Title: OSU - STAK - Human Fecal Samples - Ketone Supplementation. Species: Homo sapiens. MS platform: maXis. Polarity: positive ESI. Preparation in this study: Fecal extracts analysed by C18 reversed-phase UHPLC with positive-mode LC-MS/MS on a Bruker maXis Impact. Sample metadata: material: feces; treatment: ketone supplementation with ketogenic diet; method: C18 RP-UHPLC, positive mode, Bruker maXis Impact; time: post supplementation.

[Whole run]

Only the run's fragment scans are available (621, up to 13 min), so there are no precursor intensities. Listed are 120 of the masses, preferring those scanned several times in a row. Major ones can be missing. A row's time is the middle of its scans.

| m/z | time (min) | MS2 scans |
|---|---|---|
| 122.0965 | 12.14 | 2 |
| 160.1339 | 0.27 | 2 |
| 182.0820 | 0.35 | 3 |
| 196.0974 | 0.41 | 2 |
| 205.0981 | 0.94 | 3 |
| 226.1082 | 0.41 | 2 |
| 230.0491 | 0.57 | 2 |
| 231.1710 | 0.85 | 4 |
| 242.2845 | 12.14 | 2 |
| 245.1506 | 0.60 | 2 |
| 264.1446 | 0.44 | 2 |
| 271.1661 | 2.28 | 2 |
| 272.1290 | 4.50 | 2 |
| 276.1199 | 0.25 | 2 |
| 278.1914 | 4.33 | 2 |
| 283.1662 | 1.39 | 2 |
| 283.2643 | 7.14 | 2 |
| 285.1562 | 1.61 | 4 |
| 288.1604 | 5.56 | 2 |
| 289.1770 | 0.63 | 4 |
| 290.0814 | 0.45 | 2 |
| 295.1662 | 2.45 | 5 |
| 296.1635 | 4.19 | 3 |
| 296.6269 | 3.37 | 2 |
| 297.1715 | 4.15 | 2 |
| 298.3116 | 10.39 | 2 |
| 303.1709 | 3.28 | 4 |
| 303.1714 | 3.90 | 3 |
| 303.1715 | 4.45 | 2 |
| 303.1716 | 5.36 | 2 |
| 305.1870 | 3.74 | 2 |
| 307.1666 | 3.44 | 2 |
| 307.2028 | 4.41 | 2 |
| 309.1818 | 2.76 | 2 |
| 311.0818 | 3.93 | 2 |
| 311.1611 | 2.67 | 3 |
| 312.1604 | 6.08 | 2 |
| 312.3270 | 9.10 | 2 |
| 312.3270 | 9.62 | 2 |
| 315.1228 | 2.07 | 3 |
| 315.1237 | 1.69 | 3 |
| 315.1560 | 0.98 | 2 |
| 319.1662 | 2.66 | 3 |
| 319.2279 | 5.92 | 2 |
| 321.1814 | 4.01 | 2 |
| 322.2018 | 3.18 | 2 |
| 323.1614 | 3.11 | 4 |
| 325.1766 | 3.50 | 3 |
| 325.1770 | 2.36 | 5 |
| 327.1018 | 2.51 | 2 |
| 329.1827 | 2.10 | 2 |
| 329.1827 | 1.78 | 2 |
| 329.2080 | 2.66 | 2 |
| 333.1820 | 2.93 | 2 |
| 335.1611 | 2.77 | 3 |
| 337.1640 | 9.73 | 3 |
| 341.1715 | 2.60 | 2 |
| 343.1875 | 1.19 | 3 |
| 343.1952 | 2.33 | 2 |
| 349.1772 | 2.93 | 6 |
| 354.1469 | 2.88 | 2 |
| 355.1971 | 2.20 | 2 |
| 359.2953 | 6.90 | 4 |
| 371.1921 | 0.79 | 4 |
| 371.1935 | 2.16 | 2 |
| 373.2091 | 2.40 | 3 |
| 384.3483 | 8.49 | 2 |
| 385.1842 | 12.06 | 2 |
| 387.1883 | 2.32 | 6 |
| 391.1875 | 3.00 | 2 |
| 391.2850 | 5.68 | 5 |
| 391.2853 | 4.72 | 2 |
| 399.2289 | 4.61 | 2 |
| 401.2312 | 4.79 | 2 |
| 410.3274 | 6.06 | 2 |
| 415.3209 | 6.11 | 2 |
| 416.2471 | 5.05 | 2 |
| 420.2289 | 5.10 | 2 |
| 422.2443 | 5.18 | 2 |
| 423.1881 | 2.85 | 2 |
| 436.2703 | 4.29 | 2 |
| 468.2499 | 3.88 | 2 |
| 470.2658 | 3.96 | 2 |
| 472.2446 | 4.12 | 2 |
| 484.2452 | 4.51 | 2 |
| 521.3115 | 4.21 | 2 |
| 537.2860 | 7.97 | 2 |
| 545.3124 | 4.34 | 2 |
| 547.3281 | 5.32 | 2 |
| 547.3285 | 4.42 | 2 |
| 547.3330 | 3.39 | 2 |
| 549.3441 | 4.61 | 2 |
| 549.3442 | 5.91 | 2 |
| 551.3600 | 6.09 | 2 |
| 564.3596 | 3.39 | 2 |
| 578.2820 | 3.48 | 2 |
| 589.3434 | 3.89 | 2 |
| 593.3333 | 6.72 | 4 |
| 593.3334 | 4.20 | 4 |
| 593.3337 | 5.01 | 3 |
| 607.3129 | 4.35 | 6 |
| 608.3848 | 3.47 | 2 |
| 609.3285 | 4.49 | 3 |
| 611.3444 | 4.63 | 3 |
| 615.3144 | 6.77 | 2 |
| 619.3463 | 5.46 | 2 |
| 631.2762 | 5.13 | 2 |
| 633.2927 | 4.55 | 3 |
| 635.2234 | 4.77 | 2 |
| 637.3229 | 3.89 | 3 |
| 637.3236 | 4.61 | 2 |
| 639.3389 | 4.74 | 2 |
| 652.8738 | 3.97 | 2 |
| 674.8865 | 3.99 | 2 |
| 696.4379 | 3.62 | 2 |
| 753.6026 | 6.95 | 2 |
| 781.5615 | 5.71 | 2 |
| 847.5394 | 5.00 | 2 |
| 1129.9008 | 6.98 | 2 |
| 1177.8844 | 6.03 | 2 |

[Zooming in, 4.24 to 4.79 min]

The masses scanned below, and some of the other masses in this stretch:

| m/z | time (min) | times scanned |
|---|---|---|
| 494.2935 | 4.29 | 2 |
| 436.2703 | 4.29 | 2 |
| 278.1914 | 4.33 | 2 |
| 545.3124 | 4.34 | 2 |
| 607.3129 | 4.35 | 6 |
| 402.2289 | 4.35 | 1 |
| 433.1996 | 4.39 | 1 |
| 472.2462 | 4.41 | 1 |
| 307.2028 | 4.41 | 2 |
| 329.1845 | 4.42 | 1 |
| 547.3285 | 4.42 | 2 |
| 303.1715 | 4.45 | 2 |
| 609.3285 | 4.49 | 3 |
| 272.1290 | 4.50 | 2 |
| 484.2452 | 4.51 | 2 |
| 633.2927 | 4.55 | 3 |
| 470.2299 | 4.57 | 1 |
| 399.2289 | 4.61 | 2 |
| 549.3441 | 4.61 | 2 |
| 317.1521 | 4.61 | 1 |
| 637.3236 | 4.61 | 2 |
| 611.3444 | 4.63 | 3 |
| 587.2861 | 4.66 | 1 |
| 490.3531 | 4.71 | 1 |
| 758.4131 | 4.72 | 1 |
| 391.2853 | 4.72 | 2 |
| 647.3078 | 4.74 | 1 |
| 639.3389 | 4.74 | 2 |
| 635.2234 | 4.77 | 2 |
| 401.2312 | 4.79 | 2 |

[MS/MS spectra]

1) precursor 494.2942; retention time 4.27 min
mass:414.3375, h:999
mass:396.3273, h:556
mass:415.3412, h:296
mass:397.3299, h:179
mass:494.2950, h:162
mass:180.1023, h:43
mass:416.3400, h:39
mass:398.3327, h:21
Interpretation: C27H44NO5S+; most likely C27H43NO5S as [M+H]+. No structure assigned.
Peak formulas, by exact mass:
- 494.2950 precursor
- 414.3375 C27H44NO2+ loss of SO3
- 396.3273 C27H42NO+ loss of H2O4S

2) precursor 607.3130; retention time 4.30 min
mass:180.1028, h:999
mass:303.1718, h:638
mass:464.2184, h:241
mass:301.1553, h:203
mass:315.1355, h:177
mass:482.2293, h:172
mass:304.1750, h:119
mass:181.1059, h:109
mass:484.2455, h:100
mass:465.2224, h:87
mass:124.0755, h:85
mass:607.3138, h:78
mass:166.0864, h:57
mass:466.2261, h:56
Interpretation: C33H43N4O7+; most likely C33H42N4O7 as [M+H]+. No structure assigned. Class: Tetrapyrroles and derivatives.
Peak formulas, by exact mass:
- 607.3138 precursor
- 482.2293 C26H32N3O6+
- 464.2184 C26H30N3O5+
- 315.1355 C17H19N2O4+
- 303.1718 C17H23N2O3+
- 301.1553 C17H21N2O3+
- 166.0864 C9H12NO2+
- 124.0755 C7H10NO+

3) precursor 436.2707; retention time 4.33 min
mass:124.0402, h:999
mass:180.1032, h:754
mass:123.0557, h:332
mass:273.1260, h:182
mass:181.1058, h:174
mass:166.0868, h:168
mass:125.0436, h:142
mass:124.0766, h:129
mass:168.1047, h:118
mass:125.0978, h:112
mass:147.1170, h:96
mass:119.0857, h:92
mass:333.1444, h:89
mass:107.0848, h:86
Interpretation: Best ion formula, uncertain: C24H38NO6+.
Peak formulas, by exact mass:
- 166.0868 C9H12NO2+
- 147.1170 C11H15+
- 124.0766 C7H10NO+
- 124.0402 C6H6NO2+
- 119.0857 C9H11+
- 107.0848 C8H11+

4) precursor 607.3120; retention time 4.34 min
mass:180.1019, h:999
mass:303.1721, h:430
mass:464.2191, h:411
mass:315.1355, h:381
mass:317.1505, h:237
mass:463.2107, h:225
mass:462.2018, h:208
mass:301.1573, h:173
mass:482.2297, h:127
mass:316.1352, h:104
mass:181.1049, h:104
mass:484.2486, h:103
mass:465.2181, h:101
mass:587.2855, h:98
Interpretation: C33H43N4O7+; most likely C33H42N4O7 as [M+H]+. No structure assigned. Class: Tetrapyrroles and derivatives. A better scan would help confirm this.
Peak formulas, by exact mass:
- 482.2297 C26H32N3O6+
- 464.2191 C26H30N3O5+
- 463.2107 C28H31O6+
- 462.2018 C26H28N3O5+
- 317.1505 C17H21N2O4+
- 316.1352 C21H18NO2+
- 315.1355 C17H19N2O4+
- 303.1721 C17H23N2O3+

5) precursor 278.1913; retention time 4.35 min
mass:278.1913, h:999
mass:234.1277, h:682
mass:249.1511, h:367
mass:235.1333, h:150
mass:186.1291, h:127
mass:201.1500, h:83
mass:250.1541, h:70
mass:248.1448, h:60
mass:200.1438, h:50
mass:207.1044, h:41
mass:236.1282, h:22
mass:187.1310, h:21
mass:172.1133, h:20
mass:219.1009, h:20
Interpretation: Formula candidates: C20H24N+ 0.92. The first would be C20H23N as [M+H]+. Under C20H24N+: assigned ions: 248.1448 C18H18N+, 234.1277 C17H16N+, 200.1438 C14H18N+, 186.1291 C13H16N+. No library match.

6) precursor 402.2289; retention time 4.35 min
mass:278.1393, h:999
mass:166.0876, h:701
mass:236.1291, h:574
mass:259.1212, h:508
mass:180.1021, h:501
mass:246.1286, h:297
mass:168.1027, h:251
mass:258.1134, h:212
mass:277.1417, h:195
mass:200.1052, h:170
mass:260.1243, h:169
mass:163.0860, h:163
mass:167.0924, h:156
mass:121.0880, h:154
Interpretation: Formula: undetermined. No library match.

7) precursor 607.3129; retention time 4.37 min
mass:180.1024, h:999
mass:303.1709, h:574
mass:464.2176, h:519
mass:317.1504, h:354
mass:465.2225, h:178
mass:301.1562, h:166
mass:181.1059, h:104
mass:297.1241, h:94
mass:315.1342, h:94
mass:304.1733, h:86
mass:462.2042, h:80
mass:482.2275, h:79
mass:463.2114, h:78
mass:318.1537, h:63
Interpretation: C33H43N4O7+; most likely C33H42N4O7 as [M+H]+. No structure assigned. A better scan would help confirm this.
Peak formulas, by exact mass:
- 482.2275 C26H32N3O6+
- 464.2176 C26H30N3O5+
- 463.2114 C28H31O6+
- 317.1504 C17H21N2O4+
- 315.1342 C17H19N2O4+
- 303.1709 C17H23N2O3+
- 301.1562 C17H21N2O3+
- 297.1241 C17H17N2O3+

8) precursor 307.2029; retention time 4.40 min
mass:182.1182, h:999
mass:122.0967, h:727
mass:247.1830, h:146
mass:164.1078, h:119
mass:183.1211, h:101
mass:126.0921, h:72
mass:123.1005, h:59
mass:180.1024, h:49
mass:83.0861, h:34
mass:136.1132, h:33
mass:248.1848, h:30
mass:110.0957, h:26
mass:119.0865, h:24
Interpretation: Best ion formula, uncertain: C17H27N2O3+.
Peak formulas, by exact mass:
- 247.1830 C15H23N2O+ loss of C2H4O2
- 182.1182 C10H16NO2+
- 164.1078 C10H14NO+
- 126.0921 C7H12NO+
- 122.0967 C8H12N+

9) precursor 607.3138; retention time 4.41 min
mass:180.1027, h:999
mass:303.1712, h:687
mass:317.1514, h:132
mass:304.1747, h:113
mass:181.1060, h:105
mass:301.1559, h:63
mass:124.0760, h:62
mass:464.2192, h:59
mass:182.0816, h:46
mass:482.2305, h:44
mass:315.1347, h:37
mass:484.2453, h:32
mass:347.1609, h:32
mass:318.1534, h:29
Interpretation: C33H43N4O7+; most likely C33H42N4O7 as [M+H]+. No structure assigned. Class: Tetrapyrroles and derivatives.
Peak formulas, by exact mass:
- 464.2192 C26H30N3O5+
- 317.1514 C17H21N2O4+
- 303.1712 C17H23N2O3+
- 301.1559 C17H21N2O3+
- 182.0816 C9H12NO3+
- 124.0760 C7H10NO+

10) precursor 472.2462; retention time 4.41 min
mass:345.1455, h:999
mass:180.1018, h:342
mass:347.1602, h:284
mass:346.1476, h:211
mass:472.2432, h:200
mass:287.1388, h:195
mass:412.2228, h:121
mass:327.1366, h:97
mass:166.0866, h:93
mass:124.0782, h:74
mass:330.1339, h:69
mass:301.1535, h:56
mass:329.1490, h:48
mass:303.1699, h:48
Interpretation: C25H34N3O6+; most likely C25H33N3O6 as [M+H]+. No structure assigned. A better scan would help confirm this.
Peak formulas, by exact mass:
- 472.2432 precursor
- 412.2228 C23H30N3O4+ loss of C2H4O2
- 347.1602 C18H23N2O5+
- 345.1455 C18H21N2O5+
- 330.1339 C18H20NO5+
- 329.1490 C18H21N2O4+
- 303.1699 C17H23N2O3+
- 301.1535 C17H21N2O3+
- 287.1388 C16H19N2O3+
- 166.0866 C9H12NO2+

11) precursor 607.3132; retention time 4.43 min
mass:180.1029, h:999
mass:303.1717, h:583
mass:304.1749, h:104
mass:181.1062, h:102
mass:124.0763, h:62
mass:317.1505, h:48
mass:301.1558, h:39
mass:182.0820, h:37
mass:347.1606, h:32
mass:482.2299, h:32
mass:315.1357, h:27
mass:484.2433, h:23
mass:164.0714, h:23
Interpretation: C33H43N4O7+; most likely C33H42N4O7 as [M+H]+. No structure assigned. Class: Tetrapyrroles and derivatives.
Peak formulas, by exact mass:
- 317.1505 C17H21N2O4+
- 303.1717 C17H23N2O3+
- 124.0763 C7H10NO+

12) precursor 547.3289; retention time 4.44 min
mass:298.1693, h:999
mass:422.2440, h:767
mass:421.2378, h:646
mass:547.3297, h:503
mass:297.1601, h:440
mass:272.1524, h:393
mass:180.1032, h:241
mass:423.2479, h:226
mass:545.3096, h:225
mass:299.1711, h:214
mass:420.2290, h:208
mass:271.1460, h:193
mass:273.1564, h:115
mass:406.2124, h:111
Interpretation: C32H43N4O4+; most likely C32H42N4O4 as [M+H]+. No structure assigned. A better scan would help confirm this.
Peak formulas, by exact mass:
- 547.3297 precursor
- 422.2440 C25H32N3O3+
- 421.2378 C27H33O4+
- 420.2290 C25H30N3O3+
- 406.2124 C24H28N3O3+
- 297.1601 C18H21N2O2+
- 271.1460 C16H19N2O2+

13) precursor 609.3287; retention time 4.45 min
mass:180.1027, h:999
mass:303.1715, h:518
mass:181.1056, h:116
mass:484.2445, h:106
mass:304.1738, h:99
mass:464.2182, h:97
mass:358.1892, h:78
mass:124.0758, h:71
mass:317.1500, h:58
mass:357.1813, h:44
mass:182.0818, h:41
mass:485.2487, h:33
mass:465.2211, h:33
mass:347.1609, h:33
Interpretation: C33H45N4O7+; most likely C33H44N4O7 as [M+H]+. No structure assigned. Class: Tetrapyrroles and derivatives.
Peak formulas, by exact mass:
- 484.2445 C26H34N3O6+
- 464.2182 C26H30N3O5+
- 357.1813 C20H25N2O4+
- 317.1500 C17H21N2O4+
- 303.1715 C17H23N2O3+
- 182.0818 C9H12NO3+
- 124.0758 C7H10NO+

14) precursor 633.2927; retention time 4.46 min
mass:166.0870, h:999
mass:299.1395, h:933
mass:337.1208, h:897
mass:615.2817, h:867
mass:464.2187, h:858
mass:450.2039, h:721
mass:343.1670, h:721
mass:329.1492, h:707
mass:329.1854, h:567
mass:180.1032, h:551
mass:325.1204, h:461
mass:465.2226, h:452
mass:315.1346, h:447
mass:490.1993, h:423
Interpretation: Losses from the precursor: H2O to 615.2817. Formula candidates: C34H41N4O8+ 0.15. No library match.

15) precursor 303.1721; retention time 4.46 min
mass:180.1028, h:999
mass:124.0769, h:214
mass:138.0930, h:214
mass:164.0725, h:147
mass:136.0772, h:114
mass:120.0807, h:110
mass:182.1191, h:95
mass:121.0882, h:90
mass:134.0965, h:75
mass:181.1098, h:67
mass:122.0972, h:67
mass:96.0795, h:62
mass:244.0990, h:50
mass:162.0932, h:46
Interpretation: Best ion formula, uncertain: C17H23N2O3+. May be an in-source fragment.
Peak formulas, by exact mass:
- 244.0990 C14H14NO3+ loss of C3H9N
- 182.1191 C10H16NO2+
- 136.0772 C8H10NO+
- 134.0965 C9H12N+
- 124.0769 C7H10NO+
- 122.0972 C8H12N+
- 120.0807 C8H10N+

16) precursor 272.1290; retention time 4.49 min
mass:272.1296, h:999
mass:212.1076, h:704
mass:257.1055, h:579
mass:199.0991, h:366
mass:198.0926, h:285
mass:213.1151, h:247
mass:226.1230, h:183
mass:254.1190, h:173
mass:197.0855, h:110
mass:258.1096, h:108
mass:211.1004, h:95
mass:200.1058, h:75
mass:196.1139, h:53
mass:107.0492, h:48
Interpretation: C16H18NO3+; most likely C16H17NO3 as [M+H]+. No structure assigned.
Peak formulas, by exact mass:
- 272.1296 precursor
- 254.1190 C16H16NO2+ loss of H2O
- 226.1230 C15H16NO+ loss of CH2O2
- 212.1076 C14H14NO+ loss of C2H4O2
- 198.0926 C13H12NO+ loss of C3H6O2
- 196.1139 C14H14N+ loss of C2H4O3
- 107.0492 C7H7O+

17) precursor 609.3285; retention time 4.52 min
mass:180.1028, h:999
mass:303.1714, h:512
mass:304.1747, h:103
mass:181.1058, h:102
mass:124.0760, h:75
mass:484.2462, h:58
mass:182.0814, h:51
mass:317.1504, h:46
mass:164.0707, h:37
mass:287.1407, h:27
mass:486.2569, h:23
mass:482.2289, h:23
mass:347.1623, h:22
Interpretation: C33H45N4O7+; most likely C33H44N4O7 as [M+H]+. No structure assigned. Class: Tetrapyrroles and derivatives.
Peak formulas, by exact mass:
- 317.1504 C17H21N2O4+
- 303.1714 C17H23N2O3+
- 182.0814 C9H12NO3+
- 124.0760 C7H10NO+

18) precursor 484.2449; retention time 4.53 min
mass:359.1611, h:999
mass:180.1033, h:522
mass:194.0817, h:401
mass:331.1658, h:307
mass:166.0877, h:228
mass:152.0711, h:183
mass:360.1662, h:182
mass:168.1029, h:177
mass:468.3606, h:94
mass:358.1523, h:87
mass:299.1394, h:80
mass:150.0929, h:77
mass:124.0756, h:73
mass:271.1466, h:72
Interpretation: C26H34N3O6+; most likely C26H33N3O6 as [M+H]+. No structure assigned. Class: Tetrapyrroles and derivatives.
Peak formulas, by exact mass:
- 359.1611 C19H23N2O5+
- 331.1658 C18H23N2O4+
- 299.1394 C17H19N2O3+
- 194.0817 C10H12NO3+
- 168.1029 C9H14NO2+
- 166.0877 C9H12NO2+
- 152.0711 C8H10NO2+
- 150.0929 C9H12NO+
- 124.0756 C7H10NO+

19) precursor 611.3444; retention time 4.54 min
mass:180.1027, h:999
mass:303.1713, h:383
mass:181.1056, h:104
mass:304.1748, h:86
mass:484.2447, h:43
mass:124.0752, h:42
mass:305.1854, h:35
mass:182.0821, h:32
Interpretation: C33H47N4O7+; most likely C33H46N4O7 as [M+H]+. No structure assigned. Class: Tetrapyrroles and derivatives.
Peak formulas, by exact mass:
- 484.2447 C26H34N3O6+
- 303.1713 C17H23N2O3+
- 124.0752 C7H10NO+

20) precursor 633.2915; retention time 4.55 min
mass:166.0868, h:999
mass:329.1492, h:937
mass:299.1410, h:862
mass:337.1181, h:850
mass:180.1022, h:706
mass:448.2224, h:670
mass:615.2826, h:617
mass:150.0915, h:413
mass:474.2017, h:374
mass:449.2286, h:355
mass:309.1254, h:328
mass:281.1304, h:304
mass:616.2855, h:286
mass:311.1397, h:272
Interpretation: Losses from the precursor: H2O to 615.2826. Formula candidates: C32H40F3N4O6+ 0.86. The first would be C32H39F3N4O6 as [M+H]+. Under C32H40F3N4O6+: fragments: 615.2826 C32H38F3N4O5+, 150.0915 C9H12NO+. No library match.

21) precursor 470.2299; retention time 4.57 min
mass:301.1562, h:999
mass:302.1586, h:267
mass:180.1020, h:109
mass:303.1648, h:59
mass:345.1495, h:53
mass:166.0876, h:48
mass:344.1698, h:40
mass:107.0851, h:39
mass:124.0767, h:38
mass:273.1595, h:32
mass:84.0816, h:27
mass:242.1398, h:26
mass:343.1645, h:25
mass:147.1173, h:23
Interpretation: Formula candidates: C25H32N3O6+ 0.31. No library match.

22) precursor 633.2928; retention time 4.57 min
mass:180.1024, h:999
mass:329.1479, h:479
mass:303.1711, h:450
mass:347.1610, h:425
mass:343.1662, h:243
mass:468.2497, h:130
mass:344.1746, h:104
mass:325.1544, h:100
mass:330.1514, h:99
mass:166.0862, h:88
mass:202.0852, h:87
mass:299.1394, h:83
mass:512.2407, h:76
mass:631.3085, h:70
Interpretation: Formula candidates: C34H41N4O8+ 0.10. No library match.

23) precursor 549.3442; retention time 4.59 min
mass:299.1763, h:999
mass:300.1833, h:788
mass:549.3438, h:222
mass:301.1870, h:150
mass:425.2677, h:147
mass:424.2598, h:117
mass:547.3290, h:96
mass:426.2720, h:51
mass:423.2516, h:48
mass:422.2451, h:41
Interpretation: C32H45N4O4+; most likely C32H44N4O4 as [M+H]+. No structure assigned. A better scan would help confirm this.
Peak formulas, by exact mass:
- 549.3438 precursor
- 425.2677 C27H37O4+
- 424.2598 C25H34N3O3+
- 423.2516 C27H35O4+
- 422.2451 C25H32N3O3+
- 299.1763 C18H23N2O2+

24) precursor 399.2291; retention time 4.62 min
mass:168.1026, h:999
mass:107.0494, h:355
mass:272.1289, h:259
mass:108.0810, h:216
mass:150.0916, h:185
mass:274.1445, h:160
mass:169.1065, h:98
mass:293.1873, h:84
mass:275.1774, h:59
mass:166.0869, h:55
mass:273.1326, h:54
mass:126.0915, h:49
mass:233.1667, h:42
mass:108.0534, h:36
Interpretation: C23H31N2O4+; most likely C23H30N2O4 as [M+H]+. No structure assigned. A better scan would help confirm this.
Peak formulas, by exact mass:
- 293.1873 C16H25N2O3+
- 275.1774 C16H23N2O2+
- 274.1445 C16H20NO3+
- 272.1289 C16H18NO3+
- 233.1667 C14H21N2O+
- 168.1026 C9H14NO2+
- 166.0869 C9H12NO2+
- 150.0916 C9H12NO+
- 126.0915 C7H12NO+
- 108.0810 C7H10N+
- 107.0494 C7H7O+

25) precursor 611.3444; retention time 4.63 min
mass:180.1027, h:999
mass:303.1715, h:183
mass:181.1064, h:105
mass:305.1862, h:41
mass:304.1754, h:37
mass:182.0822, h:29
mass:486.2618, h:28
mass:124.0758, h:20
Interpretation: Best ion formula, uncertain: C33H47N4O7+. Class: Tetrapyrroles and derivatives.
Peak formulas, by exact mass:
- 305.1862 C17H25N2O3+
- 303.1715 C17H23N2O3+

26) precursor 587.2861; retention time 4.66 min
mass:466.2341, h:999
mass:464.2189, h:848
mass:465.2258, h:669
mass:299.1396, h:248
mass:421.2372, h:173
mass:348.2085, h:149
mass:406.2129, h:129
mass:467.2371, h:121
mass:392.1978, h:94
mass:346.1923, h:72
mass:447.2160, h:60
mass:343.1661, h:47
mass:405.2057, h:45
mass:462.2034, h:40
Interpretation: C33H39N4O6+; most likely C33H38N4O6 as [M+H]+. No structure assigned.
Possible structures for C33H38N4O6 [M+H]+ (probability):
- 22% C=CC1=C(C)C(Cc2[nH]c(C=c3[nH]c(=CC4=NC(=O)C(C)C4=CC)c(C)c3CCC(=O)O)c(CCC(=O)O)c2C)NC1=O
- 78% none of these
Peak formulas, by exact mass:
- 466.2341 C26H32N3O5+
- 465.2258 C28H33O6+
- 464.2189 C26H30N3O5+
- 462.2034 C26H28N3O5+
- 447.2160 C28H31O5+
- 406.2129 C24H28N3O3+
- 392.1978 C23H26N3O3+
- 348.2085 C22H26N3O+
- 346.1923 C22H24N3O+
- 343.1661 C19H23N2O4+
- 299.1396 C17H19N2O3+

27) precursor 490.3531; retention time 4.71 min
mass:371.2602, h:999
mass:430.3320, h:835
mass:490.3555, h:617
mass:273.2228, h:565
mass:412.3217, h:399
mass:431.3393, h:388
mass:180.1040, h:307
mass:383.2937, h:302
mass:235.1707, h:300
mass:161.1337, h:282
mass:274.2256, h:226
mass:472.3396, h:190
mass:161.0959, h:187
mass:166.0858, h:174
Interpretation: Best ion formula, uncertain: C29H48NO5+. A better scan would help confirm this.
Peak formulas, by exact mass:
- 490.3555 precursor
- 472.3396 C29H46NO4+ loss of H2O
- 430.3320 C27H44NO3+ loss of C2H4O2
- 412.3217 C27H42NO2+ loss of C2H6O3
- 383.2937 C26H39O2+
- 371.2602 C24H35O3+
- 273.2228 C19H29O+
- 235.1707 C15H23O2+
- 166.0858 C9H12NO2+
- 161.1337 C12H17+
- 161.0959 C11H13O+

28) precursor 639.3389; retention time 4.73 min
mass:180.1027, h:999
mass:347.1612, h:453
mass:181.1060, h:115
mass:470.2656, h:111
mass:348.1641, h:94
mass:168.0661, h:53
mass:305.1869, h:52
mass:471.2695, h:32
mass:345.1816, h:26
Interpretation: C34H47N4O8+; most likely C34H46N4O8 as [M+H]+. No structure assigned. Class: Tetrapyrroles and derivatives.
Peak formulas, by exact mass:
- 470.2656 C26H36N3O5+
- 347.1612 C18H23N2O5+
- 305.1869 C17H25N2O3+
- 168.0661 C8H10NO3+

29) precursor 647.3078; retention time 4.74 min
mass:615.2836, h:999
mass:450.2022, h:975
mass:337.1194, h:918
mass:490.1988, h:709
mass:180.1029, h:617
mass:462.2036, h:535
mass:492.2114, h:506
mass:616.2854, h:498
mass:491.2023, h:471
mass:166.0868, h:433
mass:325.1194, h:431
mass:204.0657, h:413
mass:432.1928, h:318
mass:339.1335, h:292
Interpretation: C35H43N4O8+; most likely C35H42N4O8 as [M+H]+. No structure assigned. Class: Tetrapyrroles and derivatives.
Possible structures for C35H42N4O8 [M+H]+ (probability):
- 17% CCC1=C(C)C(Cc2[nH]c(C3c4[nH]c(Cc5[nH]c(C=O)c(C)c5CCO)c(C)c4C(=O)C3C(=O)OC)c(CCC(=O)O)c2C)NC1=O (in silico)
- 5% C=CC1=C(C)C(Cc2[nH]c(C3c4[nH]c(CC5(CO)NC(=O)C(C)=C5CC)c(C)c4C(=O)C3C(=O)OC)c(CCC(=O)O)c2C)NC1=O
- 4% C=CC1=C(C)C(Cc2[nH]c(C3c4[nH]c(CC5=C(CC)C(C)(CO)C(=O)N5)c(C)c4C(=O)C3C(=O)OC)c(CCC(=O)O)c2C)NC1=O
- 74% none of these
Peak formulas, by exact mass:
- 615.2836 C34H39N4O7+ loss of CH4O
- 492.2114 C27H30N3O6+
- 462.2036 C26H28N3O5+
- 450.2022 C25H28N3O5+
- 432.1928 C25H26N3O4+
- 339.1335 C19H19N2O4+
- 337.1194 C19H17N2O4+
- 325.1194 C18H17N2O4+
- 204.0657 C11H10NO3+
- 166.0868 C9H12NO2+

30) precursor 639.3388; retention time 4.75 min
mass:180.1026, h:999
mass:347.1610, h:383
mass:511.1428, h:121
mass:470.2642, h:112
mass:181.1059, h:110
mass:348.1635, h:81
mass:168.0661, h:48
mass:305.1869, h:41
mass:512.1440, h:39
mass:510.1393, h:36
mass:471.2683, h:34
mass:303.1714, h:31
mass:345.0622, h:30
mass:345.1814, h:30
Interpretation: C34H47N4O8+; most likely C34H46N4O8 as [M+H]+. No structure assigned. Class: Tetrapyrroles and derivatives.
Peak formulas, by exact mass:
- 470.2642 C26H36N3O5+
- 347.1610 C18H23N2O5+
- 305.1869 C17H25N2O3+
- 168.0661 C8H10NO3+

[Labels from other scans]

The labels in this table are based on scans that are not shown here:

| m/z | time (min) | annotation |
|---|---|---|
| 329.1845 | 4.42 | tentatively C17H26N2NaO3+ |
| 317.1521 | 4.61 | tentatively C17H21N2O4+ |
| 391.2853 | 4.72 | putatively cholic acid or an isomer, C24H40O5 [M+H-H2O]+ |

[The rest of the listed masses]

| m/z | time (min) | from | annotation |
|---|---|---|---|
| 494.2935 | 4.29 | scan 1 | probably C27H43NO5S [M+H]+ |
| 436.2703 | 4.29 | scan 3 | tentatively C24H38NO6+ |
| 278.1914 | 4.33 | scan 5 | unknown |
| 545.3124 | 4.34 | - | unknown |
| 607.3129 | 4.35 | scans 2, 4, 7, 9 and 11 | probably C33H42N4O7 [M+H]+ |
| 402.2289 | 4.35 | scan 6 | unknown |
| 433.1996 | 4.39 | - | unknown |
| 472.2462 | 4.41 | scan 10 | probably C25H33N3O6 [M+H]+ |
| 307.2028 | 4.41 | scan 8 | tentatively C17H27N2O3+ |
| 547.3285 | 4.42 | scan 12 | probably C32H42N4O4 [M+H]+ |
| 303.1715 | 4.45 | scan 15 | tentatively C17H23N2O3+ |
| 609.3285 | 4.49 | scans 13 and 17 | probably C33H44N4O7 [M+H]+ |
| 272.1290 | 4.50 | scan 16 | probably C16H17NO3 [M+H]+ |
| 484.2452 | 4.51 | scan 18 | probably C26H33N3O6 [M+H]+ |
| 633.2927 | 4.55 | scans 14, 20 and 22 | unknown |
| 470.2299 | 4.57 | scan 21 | unknown |
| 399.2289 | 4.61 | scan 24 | probably C23H30N2O4 [M+H]+ |
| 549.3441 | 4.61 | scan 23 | probably C32H44N4O4 [M+H]+ |
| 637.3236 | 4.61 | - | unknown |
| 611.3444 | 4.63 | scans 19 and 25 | probably C33H46N4O7 [M+H]+ |
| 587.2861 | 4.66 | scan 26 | probably C33H38N4O6 [M+H]+ |
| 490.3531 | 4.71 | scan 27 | tentatively C29H48NO5+ |
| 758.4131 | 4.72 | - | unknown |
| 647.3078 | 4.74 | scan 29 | probably C35H42N4O8 [M+H]+ |
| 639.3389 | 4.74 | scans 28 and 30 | probably C34H46N4O8 [M+H]+ |
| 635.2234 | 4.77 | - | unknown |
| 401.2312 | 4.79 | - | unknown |